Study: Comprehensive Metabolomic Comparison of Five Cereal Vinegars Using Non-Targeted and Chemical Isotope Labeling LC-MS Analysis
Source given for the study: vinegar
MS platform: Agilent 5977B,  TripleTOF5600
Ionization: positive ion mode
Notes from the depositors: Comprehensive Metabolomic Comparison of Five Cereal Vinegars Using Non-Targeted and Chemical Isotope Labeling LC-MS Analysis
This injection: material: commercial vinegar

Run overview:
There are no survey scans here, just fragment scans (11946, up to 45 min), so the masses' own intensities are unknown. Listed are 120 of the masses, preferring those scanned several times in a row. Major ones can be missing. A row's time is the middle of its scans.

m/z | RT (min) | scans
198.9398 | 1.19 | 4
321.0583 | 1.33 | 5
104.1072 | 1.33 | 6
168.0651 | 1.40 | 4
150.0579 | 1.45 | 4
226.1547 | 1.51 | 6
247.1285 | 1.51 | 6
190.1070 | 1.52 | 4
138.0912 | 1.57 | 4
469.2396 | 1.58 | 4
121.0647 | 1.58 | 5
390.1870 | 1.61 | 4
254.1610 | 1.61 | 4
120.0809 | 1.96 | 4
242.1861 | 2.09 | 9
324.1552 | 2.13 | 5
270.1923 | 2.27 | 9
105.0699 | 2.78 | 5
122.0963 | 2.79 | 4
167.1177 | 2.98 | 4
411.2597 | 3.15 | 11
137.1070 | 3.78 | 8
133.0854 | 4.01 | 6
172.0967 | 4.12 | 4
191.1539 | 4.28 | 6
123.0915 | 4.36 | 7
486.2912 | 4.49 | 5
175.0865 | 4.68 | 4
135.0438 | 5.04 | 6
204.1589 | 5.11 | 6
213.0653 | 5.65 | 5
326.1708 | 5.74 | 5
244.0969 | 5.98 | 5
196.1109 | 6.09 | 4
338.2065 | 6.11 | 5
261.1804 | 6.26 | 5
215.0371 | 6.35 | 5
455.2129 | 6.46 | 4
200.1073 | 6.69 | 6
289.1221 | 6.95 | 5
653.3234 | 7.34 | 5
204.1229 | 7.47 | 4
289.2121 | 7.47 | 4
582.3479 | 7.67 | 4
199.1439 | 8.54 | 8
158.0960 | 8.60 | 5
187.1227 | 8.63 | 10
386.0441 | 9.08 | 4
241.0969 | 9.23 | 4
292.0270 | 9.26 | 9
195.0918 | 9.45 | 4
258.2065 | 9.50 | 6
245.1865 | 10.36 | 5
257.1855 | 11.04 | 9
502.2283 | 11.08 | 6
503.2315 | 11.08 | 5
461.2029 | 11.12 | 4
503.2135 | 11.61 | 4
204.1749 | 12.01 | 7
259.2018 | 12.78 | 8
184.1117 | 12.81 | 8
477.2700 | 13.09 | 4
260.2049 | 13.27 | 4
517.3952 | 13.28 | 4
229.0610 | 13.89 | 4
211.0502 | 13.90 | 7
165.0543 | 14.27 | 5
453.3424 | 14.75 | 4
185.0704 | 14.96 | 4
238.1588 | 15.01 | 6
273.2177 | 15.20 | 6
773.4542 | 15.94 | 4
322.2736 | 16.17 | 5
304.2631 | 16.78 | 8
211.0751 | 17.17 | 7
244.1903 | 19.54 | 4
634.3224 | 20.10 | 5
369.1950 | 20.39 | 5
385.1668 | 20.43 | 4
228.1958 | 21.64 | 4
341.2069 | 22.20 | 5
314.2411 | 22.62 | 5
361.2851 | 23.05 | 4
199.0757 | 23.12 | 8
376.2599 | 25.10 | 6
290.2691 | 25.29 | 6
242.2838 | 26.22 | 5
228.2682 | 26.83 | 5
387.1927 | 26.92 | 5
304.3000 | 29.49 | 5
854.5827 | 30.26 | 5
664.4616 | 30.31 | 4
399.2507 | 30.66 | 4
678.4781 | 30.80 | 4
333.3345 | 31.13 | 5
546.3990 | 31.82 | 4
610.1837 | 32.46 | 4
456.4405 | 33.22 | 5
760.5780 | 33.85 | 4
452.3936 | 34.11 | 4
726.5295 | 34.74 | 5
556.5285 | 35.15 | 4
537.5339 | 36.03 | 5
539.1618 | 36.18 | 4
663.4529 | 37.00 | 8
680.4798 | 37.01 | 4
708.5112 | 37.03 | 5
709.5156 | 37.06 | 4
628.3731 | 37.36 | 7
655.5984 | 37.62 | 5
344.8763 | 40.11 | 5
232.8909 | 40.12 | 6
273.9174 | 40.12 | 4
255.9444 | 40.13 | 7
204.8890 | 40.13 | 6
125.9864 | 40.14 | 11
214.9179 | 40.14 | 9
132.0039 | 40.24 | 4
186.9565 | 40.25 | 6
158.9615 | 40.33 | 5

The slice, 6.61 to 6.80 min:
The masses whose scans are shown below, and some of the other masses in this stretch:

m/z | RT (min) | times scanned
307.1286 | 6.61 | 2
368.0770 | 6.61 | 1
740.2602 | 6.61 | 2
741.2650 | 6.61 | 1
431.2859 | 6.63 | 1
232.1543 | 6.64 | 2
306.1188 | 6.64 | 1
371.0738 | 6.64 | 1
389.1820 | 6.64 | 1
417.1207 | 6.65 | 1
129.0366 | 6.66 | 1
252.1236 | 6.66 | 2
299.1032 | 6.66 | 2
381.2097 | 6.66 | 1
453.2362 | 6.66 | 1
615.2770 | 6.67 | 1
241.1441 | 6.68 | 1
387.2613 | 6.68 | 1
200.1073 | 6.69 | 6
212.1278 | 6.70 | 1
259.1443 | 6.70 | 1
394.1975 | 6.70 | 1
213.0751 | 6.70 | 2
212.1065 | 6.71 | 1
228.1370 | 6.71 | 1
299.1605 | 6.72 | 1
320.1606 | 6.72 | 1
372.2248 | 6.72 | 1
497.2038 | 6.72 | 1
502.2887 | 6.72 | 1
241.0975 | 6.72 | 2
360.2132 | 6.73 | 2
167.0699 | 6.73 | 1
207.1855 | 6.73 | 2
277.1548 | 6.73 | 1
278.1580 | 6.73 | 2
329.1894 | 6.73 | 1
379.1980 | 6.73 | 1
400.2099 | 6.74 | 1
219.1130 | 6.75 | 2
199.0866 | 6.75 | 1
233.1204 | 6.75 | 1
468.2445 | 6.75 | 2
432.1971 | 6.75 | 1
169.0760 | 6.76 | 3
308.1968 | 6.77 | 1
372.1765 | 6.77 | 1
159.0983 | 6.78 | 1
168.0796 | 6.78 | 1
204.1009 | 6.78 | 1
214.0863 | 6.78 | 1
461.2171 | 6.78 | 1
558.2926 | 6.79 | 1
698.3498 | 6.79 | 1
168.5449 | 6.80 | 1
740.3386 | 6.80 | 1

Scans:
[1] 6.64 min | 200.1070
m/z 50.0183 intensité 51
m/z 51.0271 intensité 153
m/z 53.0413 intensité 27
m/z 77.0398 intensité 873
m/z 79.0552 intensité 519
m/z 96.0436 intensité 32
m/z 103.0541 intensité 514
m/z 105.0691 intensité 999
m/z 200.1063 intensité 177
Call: Assigned ions: 105.0691 C8H9+, 103.0541 C8H7+, 79.0552 C6H7+, 77.0398 C6H5+. The ion is C13H14NO+. Confidence 0.99.

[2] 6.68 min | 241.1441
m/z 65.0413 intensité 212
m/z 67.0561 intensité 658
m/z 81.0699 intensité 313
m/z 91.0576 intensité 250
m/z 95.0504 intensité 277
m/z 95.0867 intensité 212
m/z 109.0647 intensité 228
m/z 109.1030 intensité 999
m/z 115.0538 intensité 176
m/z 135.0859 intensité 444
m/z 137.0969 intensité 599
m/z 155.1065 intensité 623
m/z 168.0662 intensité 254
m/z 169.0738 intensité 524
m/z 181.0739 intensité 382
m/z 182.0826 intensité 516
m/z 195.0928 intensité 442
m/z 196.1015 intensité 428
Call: Neutral losses: C5H8O4 to 109.1030, C6H10O4 to 95.0867. The ion is C13H21O4+. A better scan would help confirm this. Much of the strong signal is not assigned to this ion.

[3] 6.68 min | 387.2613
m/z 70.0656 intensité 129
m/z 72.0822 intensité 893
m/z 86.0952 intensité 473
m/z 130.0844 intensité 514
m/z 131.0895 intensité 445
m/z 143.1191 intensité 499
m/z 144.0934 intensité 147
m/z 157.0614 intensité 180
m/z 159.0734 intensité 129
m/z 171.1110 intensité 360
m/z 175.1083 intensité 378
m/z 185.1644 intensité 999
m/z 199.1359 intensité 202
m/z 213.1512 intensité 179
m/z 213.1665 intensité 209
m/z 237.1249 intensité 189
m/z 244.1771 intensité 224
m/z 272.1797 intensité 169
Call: Fragment formulas: 185.1644 C10H21N2O+, 175.1083 C7H15N2O3+, 157.0614 C6H9N2O3+, 143.1191 C7H15N2O+, 70.0656 C4H8N+. Ion formula probably C18H35N4O5+. Confidence 0.50.

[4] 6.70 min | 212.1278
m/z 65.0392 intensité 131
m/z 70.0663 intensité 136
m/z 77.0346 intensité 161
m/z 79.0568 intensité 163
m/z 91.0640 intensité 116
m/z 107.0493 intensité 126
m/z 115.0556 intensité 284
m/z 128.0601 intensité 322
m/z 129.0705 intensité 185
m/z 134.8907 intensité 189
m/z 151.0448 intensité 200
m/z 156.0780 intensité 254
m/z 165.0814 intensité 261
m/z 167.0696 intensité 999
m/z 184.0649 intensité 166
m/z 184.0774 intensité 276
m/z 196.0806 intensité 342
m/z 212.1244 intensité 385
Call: Neutral losses: C2H7N to 167.0696. Assigned product ions: 167.0696 C9H11O3+, 115.0556 C9H7+. Likely formula C11H17NO3 ([M+H]+, ion C11H18NO3+).

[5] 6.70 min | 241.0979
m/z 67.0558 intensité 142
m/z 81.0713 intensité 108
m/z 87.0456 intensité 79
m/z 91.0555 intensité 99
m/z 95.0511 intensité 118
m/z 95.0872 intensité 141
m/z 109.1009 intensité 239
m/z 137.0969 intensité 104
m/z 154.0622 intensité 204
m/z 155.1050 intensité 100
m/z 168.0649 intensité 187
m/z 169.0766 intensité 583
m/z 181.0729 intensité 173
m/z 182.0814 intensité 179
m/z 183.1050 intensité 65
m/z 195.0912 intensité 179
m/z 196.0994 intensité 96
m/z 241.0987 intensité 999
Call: The ion is C14H13N2O2+. A better scan would help confirm this.

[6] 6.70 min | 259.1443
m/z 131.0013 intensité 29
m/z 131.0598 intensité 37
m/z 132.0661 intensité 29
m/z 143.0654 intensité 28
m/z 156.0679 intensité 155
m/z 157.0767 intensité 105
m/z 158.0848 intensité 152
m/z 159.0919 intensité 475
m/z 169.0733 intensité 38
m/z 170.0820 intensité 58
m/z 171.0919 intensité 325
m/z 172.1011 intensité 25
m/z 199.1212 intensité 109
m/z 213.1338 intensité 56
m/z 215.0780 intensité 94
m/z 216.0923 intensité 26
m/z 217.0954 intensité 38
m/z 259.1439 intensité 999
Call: Peaks explained: 171.0919 C11H11N2+, 159.0919 C10H11N2+, 157.0767 C10H9N2+, 131.0598 C8H7N2+. Likely formula C15H18N2O2 ([M+H]+, ion C15H19N2O2+). Confidence 0.84.
Structure candidates for C15H18N2O2 [M+H]+, most likely first: 2-(2-cyclopropylbenzimidazol-1-yl)-3-methylbutanoic acid, CC(C)C(C(=O)O)n1c(C2CC2)nc2ccccc21 0.24 | other 0.76

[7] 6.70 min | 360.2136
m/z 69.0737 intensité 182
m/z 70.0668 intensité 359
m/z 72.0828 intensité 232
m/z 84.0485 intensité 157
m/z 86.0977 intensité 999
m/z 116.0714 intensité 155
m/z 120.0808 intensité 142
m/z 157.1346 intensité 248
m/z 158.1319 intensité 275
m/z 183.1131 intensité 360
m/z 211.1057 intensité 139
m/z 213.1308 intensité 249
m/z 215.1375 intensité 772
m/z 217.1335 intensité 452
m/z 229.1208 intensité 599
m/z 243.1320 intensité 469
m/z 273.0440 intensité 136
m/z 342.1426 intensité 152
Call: Neutral losses: C8H13NO5 to 157.1346. Tentatively Ile-Glu-Val, CCC(C)C(N)C(=O)NC(CCC(=O)O)C(=O)NC(C(=O)O)C(C)C or a related isomer (C16H29N3O6, [M+H]+). A better scan would help confirm this. Confidence 0.51.
Structure candidates for C16H29N3O6 [M+H]+, most likely first: Ile-Glu-Val, CCC(C)C(N)C(=O)NC(CCC(=O)O)C(=O)NC(C(=O)O)C(C)C 0.35 | Leu-Glu-Val, CC(C)CC(N)C(=O)NC(CCC(=O)O)C(=O)NC(C(=O)O)C(C)C 0.07 | other 0.58

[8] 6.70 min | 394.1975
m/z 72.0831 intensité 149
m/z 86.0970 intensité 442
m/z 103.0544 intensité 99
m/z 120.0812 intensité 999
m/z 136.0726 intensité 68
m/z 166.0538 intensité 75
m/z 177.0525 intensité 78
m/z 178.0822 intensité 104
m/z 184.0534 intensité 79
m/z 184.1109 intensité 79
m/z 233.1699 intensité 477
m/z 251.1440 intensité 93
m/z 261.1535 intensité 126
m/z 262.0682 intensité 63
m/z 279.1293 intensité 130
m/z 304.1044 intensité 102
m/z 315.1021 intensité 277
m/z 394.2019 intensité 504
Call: Fragments with one fitting formula: 120.0812 C8H10N+, 103.0544 C8H7+, 86.0970 C5H12N+. Possible markers: 120.0812 (phenylalanine immonium), 86.0970 (leucine or isoleucine immonium). Formula: undetermined. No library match.

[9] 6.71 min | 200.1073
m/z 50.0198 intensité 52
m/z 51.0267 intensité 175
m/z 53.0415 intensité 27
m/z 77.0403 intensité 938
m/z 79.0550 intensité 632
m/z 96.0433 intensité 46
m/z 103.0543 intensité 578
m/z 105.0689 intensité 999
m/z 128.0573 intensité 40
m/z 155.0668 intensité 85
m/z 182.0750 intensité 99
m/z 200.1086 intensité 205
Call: Ion formula probably C13H14NO+. This spectrum alone may not be enough to confirm it.

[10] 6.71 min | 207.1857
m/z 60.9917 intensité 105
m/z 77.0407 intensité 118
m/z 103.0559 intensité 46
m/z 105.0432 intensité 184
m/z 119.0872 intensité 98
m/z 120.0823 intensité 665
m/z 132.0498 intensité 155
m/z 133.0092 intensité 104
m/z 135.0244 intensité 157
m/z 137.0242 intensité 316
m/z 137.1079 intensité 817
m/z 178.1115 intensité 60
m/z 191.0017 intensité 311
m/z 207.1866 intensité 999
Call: Ion formula probably C13H23N2+. Much of the strong signal is not assigned to this ion.

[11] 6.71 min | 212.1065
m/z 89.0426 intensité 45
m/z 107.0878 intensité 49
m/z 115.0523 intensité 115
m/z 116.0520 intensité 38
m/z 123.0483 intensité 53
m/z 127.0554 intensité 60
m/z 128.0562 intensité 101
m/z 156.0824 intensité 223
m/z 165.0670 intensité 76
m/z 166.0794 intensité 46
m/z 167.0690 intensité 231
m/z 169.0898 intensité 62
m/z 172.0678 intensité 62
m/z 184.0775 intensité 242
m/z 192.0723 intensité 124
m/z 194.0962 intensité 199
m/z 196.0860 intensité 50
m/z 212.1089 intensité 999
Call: Neutral losses: H2O to 194.0962. Fragments: 194.0962 C14H12N+, 127.0554 C10H7+. Ion formula probably C14H14NO+.

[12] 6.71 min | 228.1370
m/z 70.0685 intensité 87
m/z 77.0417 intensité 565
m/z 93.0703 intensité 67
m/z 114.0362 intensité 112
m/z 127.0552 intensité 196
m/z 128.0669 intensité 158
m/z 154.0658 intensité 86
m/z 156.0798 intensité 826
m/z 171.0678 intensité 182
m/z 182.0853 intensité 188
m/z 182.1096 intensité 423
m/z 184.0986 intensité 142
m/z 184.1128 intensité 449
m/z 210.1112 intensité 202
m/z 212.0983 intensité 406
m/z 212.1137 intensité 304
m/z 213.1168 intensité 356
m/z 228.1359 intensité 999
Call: Fragments with one fitting formula: 93.0703 C7H9+. Formula: undetermined. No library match.

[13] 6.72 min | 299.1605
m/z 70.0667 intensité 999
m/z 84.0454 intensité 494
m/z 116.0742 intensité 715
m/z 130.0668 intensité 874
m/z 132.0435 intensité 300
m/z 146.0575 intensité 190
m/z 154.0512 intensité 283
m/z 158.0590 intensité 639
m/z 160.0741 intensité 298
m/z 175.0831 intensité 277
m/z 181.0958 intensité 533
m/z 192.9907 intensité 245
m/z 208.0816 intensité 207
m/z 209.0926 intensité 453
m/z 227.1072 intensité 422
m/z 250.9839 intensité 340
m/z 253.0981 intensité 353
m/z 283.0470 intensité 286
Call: Fragments with one fitting formula: 84.0454 C4H6NO+. Possible markers: 84.0454 (glutamate or glutamine fragment). Formula: undetermined. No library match.

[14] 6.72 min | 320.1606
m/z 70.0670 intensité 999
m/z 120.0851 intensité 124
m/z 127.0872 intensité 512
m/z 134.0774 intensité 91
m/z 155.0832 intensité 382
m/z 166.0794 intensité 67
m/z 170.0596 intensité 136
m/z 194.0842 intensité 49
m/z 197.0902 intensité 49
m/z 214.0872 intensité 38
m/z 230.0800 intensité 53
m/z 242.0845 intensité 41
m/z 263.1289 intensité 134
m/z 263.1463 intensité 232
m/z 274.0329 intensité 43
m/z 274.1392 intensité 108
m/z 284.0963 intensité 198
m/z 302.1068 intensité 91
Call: Ion formula probably C16H22N3O4+. A better scan would help confirm this. Much of the strong signal is not assigned to this ion.

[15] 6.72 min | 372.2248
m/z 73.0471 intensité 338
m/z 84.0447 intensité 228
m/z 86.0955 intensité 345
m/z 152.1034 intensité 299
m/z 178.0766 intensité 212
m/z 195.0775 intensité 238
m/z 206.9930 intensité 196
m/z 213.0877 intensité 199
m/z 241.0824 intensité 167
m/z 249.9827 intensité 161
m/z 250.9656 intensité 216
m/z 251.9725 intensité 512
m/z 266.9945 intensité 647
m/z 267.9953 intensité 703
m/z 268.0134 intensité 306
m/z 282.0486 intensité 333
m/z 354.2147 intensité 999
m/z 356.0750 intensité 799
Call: Neutral losses: H2O to 354.2147. Fragments with one fitting formula: 86.0955 C5H12N+, 84.0447 C4H6NO+. Possible markers: 86.0955 (leucine or isoleucine immonium), 84.0447 (glutamate or glutamine fragment). Formula: undetermined. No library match.

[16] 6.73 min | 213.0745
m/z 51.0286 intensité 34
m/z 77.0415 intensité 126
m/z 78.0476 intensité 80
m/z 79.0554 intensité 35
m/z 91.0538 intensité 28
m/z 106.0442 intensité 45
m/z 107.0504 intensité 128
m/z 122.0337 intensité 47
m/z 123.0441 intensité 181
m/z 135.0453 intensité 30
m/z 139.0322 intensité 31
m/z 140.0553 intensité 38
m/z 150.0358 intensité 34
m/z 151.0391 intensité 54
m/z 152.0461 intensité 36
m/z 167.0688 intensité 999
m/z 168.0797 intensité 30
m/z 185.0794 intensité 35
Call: Neutral losses: CH2O2 to 167.0688. Ion formula probably C10H13O5+. This spectrum alone may not be enough to confirm it.

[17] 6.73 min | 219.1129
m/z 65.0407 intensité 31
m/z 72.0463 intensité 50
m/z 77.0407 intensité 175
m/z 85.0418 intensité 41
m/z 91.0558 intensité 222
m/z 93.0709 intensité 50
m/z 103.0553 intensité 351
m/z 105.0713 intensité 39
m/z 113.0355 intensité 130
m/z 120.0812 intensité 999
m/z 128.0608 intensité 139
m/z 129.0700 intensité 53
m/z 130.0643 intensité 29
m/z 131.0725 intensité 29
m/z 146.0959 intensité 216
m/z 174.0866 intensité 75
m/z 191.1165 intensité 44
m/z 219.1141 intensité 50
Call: Fragments: 146.0959 C10H12N+, 120.0812 C8H10N+, 113.0355 C4H5N2O2+, 103.0553 C8H7+. Likely formula C12H14N2O2 ([M+H]+, ion C12H15N2O2+). Confidence 0.96.
Structure candidates for C12H14N2O2 [M+H]+, most likely first: Cyclo(L-Phe-Ala), CC1NC(=O)C(Cc2ccccc2)NC1=O 0.45 | other 0.55

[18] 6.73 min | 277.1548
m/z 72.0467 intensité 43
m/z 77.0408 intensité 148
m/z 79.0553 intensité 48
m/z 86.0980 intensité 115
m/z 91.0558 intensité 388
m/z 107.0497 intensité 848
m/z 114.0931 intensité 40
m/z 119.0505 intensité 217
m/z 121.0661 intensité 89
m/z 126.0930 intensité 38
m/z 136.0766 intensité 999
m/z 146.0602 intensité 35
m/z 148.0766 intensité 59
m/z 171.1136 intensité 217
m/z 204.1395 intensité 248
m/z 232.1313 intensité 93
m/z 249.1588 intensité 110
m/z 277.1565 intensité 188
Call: Losses: CO (carbon monoxide) to 249.1588. Marker ions: 136.0766 tyrosine immonium, 107.0497 hydroxybenzyl. Putatively Cyclo(Tyr-Leu) (C15H20N2O3, [M+H]+): CC(C)CC1NC(=O)C(Cc2ccc(O)cc2)NC1=O A positional isomer or stereoisomer could give the same spectrum. Belongs to Organic acids and derivatives > Carboxylic acids and derivatives.

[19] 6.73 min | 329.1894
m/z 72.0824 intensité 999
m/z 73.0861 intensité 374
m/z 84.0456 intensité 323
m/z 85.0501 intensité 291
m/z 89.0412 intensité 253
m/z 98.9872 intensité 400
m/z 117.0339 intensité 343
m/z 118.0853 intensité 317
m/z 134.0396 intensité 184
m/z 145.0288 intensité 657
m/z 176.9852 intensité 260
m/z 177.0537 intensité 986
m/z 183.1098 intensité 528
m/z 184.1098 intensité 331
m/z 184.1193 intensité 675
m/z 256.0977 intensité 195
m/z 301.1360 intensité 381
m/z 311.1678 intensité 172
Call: Ion formula probably C15H26N3O5+. The selected precursor is its M+1 isotope peak.

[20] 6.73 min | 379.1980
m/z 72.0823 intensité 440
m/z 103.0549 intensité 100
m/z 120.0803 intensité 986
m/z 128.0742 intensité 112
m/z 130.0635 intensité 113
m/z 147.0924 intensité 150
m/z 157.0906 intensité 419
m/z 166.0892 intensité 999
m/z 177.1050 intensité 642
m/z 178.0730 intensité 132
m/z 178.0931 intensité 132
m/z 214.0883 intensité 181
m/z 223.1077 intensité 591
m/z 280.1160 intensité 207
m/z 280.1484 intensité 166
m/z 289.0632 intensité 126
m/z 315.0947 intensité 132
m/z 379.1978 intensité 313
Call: Assigned ions: 223.1077 C11H15N2O3+, 214.0883 C13H12NO2+, 147.0924 C9H11N2+, 120.0803 C8H10N+. Likely formula C18H26N4O5 ([M+H]+, ion C18H27N4O5+).

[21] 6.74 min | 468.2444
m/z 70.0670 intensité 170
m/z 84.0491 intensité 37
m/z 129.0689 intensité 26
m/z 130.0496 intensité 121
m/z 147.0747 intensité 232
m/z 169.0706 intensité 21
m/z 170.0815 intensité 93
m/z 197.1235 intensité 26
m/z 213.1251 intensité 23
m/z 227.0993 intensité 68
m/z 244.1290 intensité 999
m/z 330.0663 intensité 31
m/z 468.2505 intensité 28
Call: Assigned ions: 244.1290 C10H18N3O4+, 227.0993 C5H15N4O6+, 170.0815 C8H12NO3+, 130.0496 C5H8NO3+. Likely formula C21H33N5O7 ([M+H]+, ion C21H34N5O7+). Confidence 0.99. Class: Polypeptides.
Structure candidates for C21H33N5O7 [M+H]+, most likely first: CCC(C)C(NC(=O)C1CCC(=O)N1)C(=O)N1CCCC1C(=O)NC(CCC(N)=O)C(=O)O (in silico) 0.13 | CC(C)CC(NC(=O)C1CCC(=O)N1)C(=O)N1CCCC1C(=O)NC(CCC(N)=O)C(=O)O (in silico) 0.05 | other 0.82

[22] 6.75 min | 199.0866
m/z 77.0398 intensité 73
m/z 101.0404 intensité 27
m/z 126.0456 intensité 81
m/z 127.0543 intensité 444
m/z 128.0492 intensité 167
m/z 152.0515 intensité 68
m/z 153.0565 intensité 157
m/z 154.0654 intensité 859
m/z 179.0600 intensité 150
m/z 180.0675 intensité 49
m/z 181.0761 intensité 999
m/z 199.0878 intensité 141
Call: Peaks explained: 181.0761 C12H9N2+, 154.0654 C11H8N+, 127.0543 C10H7+. The ion is C12H11N2O+. Confidence 1.00.

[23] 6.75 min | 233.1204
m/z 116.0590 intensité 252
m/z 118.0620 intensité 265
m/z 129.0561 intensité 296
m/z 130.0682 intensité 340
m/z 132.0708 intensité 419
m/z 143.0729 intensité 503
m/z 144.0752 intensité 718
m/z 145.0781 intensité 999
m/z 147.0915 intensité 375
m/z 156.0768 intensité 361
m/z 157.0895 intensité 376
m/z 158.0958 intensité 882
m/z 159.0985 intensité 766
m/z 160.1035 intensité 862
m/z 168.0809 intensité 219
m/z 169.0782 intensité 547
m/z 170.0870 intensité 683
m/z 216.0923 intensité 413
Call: Formula: undetermined. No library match.

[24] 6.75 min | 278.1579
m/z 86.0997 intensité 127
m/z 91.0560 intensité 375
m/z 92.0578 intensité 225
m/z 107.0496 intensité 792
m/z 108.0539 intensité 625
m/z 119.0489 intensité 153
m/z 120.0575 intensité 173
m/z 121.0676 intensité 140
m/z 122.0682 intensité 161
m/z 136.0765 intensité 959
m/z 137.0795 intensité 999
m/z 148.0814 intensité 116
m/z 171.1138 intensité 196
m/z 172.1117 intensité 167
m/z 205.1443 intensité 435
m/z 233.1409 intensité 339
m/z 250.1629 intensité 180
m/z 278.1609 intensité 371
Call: Neutral losses: CO to 250.1629. The ion is C15H21N2O3+. Confidence 0.91. Class: Carboxylic acids and derivatives. The selected precursor is its M+1 isotope peak.

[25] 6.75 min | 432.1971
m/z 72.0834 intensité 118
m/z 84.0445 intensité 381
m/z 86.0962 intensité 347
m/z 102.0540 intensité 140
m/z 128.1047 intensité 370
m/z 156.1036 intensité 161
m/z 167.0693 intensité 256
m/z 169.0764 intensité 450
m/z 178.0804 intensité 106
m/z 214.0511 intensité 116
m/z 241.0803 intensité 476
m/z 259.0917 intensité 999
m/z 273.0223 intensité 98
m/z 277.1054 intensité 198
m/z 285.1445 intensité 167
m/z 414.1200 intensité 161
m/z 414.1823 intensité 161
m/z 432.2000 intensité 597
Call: Ion formula probably C18H30N3O9+. Confidence 0.54.

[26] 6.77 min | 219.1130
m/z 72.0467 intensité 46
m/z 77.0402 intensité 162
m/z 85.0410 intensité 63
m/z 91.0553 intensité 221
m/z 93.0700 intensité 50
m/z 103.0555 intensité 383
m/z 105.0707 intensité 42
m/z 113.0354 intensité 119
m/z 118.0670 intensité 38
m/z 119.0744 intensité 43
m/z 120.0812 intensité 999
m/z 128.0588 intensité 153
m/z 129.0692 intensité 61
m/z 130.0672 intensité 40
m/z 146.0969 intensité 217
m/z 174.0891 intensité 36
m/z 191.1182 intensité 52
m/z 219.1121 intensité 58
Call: Peaks explained: 120.0812 C8H10N+, 103.0555 C8H7+. Likely formula C12H14N2O2 ([M+H]+, ion C12H15N2O2+). Confidence 0.96. Class: Carboxylic acids and derivatives.
Structure candidates for C12H14N2O2 [M+H]+, most likely first: Cyclo(L-Phe-Ala), CC1NC(=O)C(Cc2ccccc2)NC1=O 0.45 | other 0.55

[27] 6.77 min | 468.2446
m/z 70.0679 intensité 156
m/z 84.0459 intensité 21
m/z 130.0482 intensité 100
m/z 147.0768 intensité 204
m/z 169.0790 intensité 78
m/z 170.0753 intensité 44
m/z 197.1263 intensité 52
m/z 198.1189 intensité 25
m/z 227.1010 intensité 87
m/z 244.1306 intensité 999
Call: Assigned ions: 244.1306 C10H18N3O4+, 197.1263 C5H17N4O4+, 147.0768 C5H11N2O3+. The ion is C21H34N5O7+. Confidence 1.00. Class: Polypeptides.

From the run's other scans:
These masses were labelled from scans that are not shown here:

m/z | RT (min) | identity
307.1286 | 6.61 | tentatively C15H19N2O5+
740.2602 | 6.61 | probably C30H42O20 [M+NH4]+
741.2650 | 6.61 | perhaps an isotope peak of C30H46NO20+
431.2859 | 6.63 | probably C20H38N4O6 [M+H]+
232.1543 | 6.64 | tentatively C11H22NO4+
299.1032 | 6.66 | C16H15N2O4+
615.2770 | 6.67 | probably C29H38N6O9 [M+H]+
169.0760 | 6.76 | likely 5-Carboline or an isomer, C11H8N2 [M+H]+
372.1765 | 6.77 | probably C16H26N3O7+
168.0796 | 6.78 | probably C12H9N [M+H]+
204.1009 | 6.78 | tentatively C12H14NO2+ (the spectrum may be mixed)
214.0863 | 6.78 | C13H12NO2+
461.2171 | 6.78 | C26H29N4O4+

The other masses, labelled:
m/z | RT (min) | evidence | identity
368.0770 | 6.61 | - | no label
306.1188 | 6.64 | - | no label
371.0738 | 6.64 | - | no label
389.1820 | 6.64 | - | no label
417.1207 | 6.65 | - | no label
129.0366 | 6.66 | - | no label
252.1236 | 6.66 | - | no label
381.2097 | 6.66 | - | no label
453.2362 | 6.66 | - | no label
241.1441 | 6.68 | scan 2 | probably C13H21O4+ (the spectrum may be mixed)
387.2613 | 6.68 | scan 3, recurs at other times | tentatively C18H35N4O5+ (perhaps background, or a peak's tail)
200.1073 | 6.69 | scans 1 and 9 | C13H14NO+
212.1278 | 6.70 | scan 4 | probably C11H17NO3 [M+H]+
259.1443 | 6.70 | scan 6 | probably C15H18N2O2 [M+H]+
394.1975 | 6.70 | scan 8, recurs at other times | no label (perhaps background, or a peak's tail)
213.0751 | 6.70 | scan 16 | tentatively C10H13O5+
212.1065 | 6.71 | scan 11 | tentatively C14H14NO+
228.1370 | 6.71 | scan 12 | no label
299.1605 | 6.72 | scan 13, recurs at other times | no label (perhaps background, or a peak's tail)
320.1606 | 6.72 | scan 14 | tentatively C16H22N3O4+ (the spectrum may be mixed)
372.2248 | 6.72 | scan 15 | no label
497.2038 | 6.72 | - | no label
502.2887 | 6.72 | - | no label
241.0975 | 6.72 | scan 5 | probably C14H13N2O2+
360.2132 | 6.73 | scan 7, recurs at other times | tentatively Ile-Glu-Val or an isomer, C16H29N3O6 [M+H]+ (perhaps background, or a peak's tail)
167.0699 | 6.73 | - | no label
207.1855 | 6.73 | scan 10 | tentatively C13H23N2+ (the spectrum may be mixed)
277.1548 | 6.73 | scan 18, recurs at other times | putatively Cyclo(Tyr-Leu) or an isomer, C15H20N2O3 [M+H]+ (perhaps background, or a peak's tail)
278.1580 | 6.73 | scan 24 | perhaps an isotope peak of C15H21N2O3+
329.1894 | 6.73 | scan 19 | perhaps an isotope peak of C15H26N3O5+
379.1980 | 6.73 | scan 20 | probably C18H26N4O5 [M+H]+
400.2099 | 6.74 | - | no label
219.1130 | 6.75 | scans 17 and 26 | probably C12H14N2O2 [M+H]+
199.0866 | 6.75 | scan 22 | C12H11N2O+
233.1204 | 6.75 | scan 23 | no label
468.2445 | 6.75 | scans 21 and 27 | probably C21H33N5O7 [M+H]+
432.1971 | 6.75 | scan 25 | tentatively C18H30N3O9+
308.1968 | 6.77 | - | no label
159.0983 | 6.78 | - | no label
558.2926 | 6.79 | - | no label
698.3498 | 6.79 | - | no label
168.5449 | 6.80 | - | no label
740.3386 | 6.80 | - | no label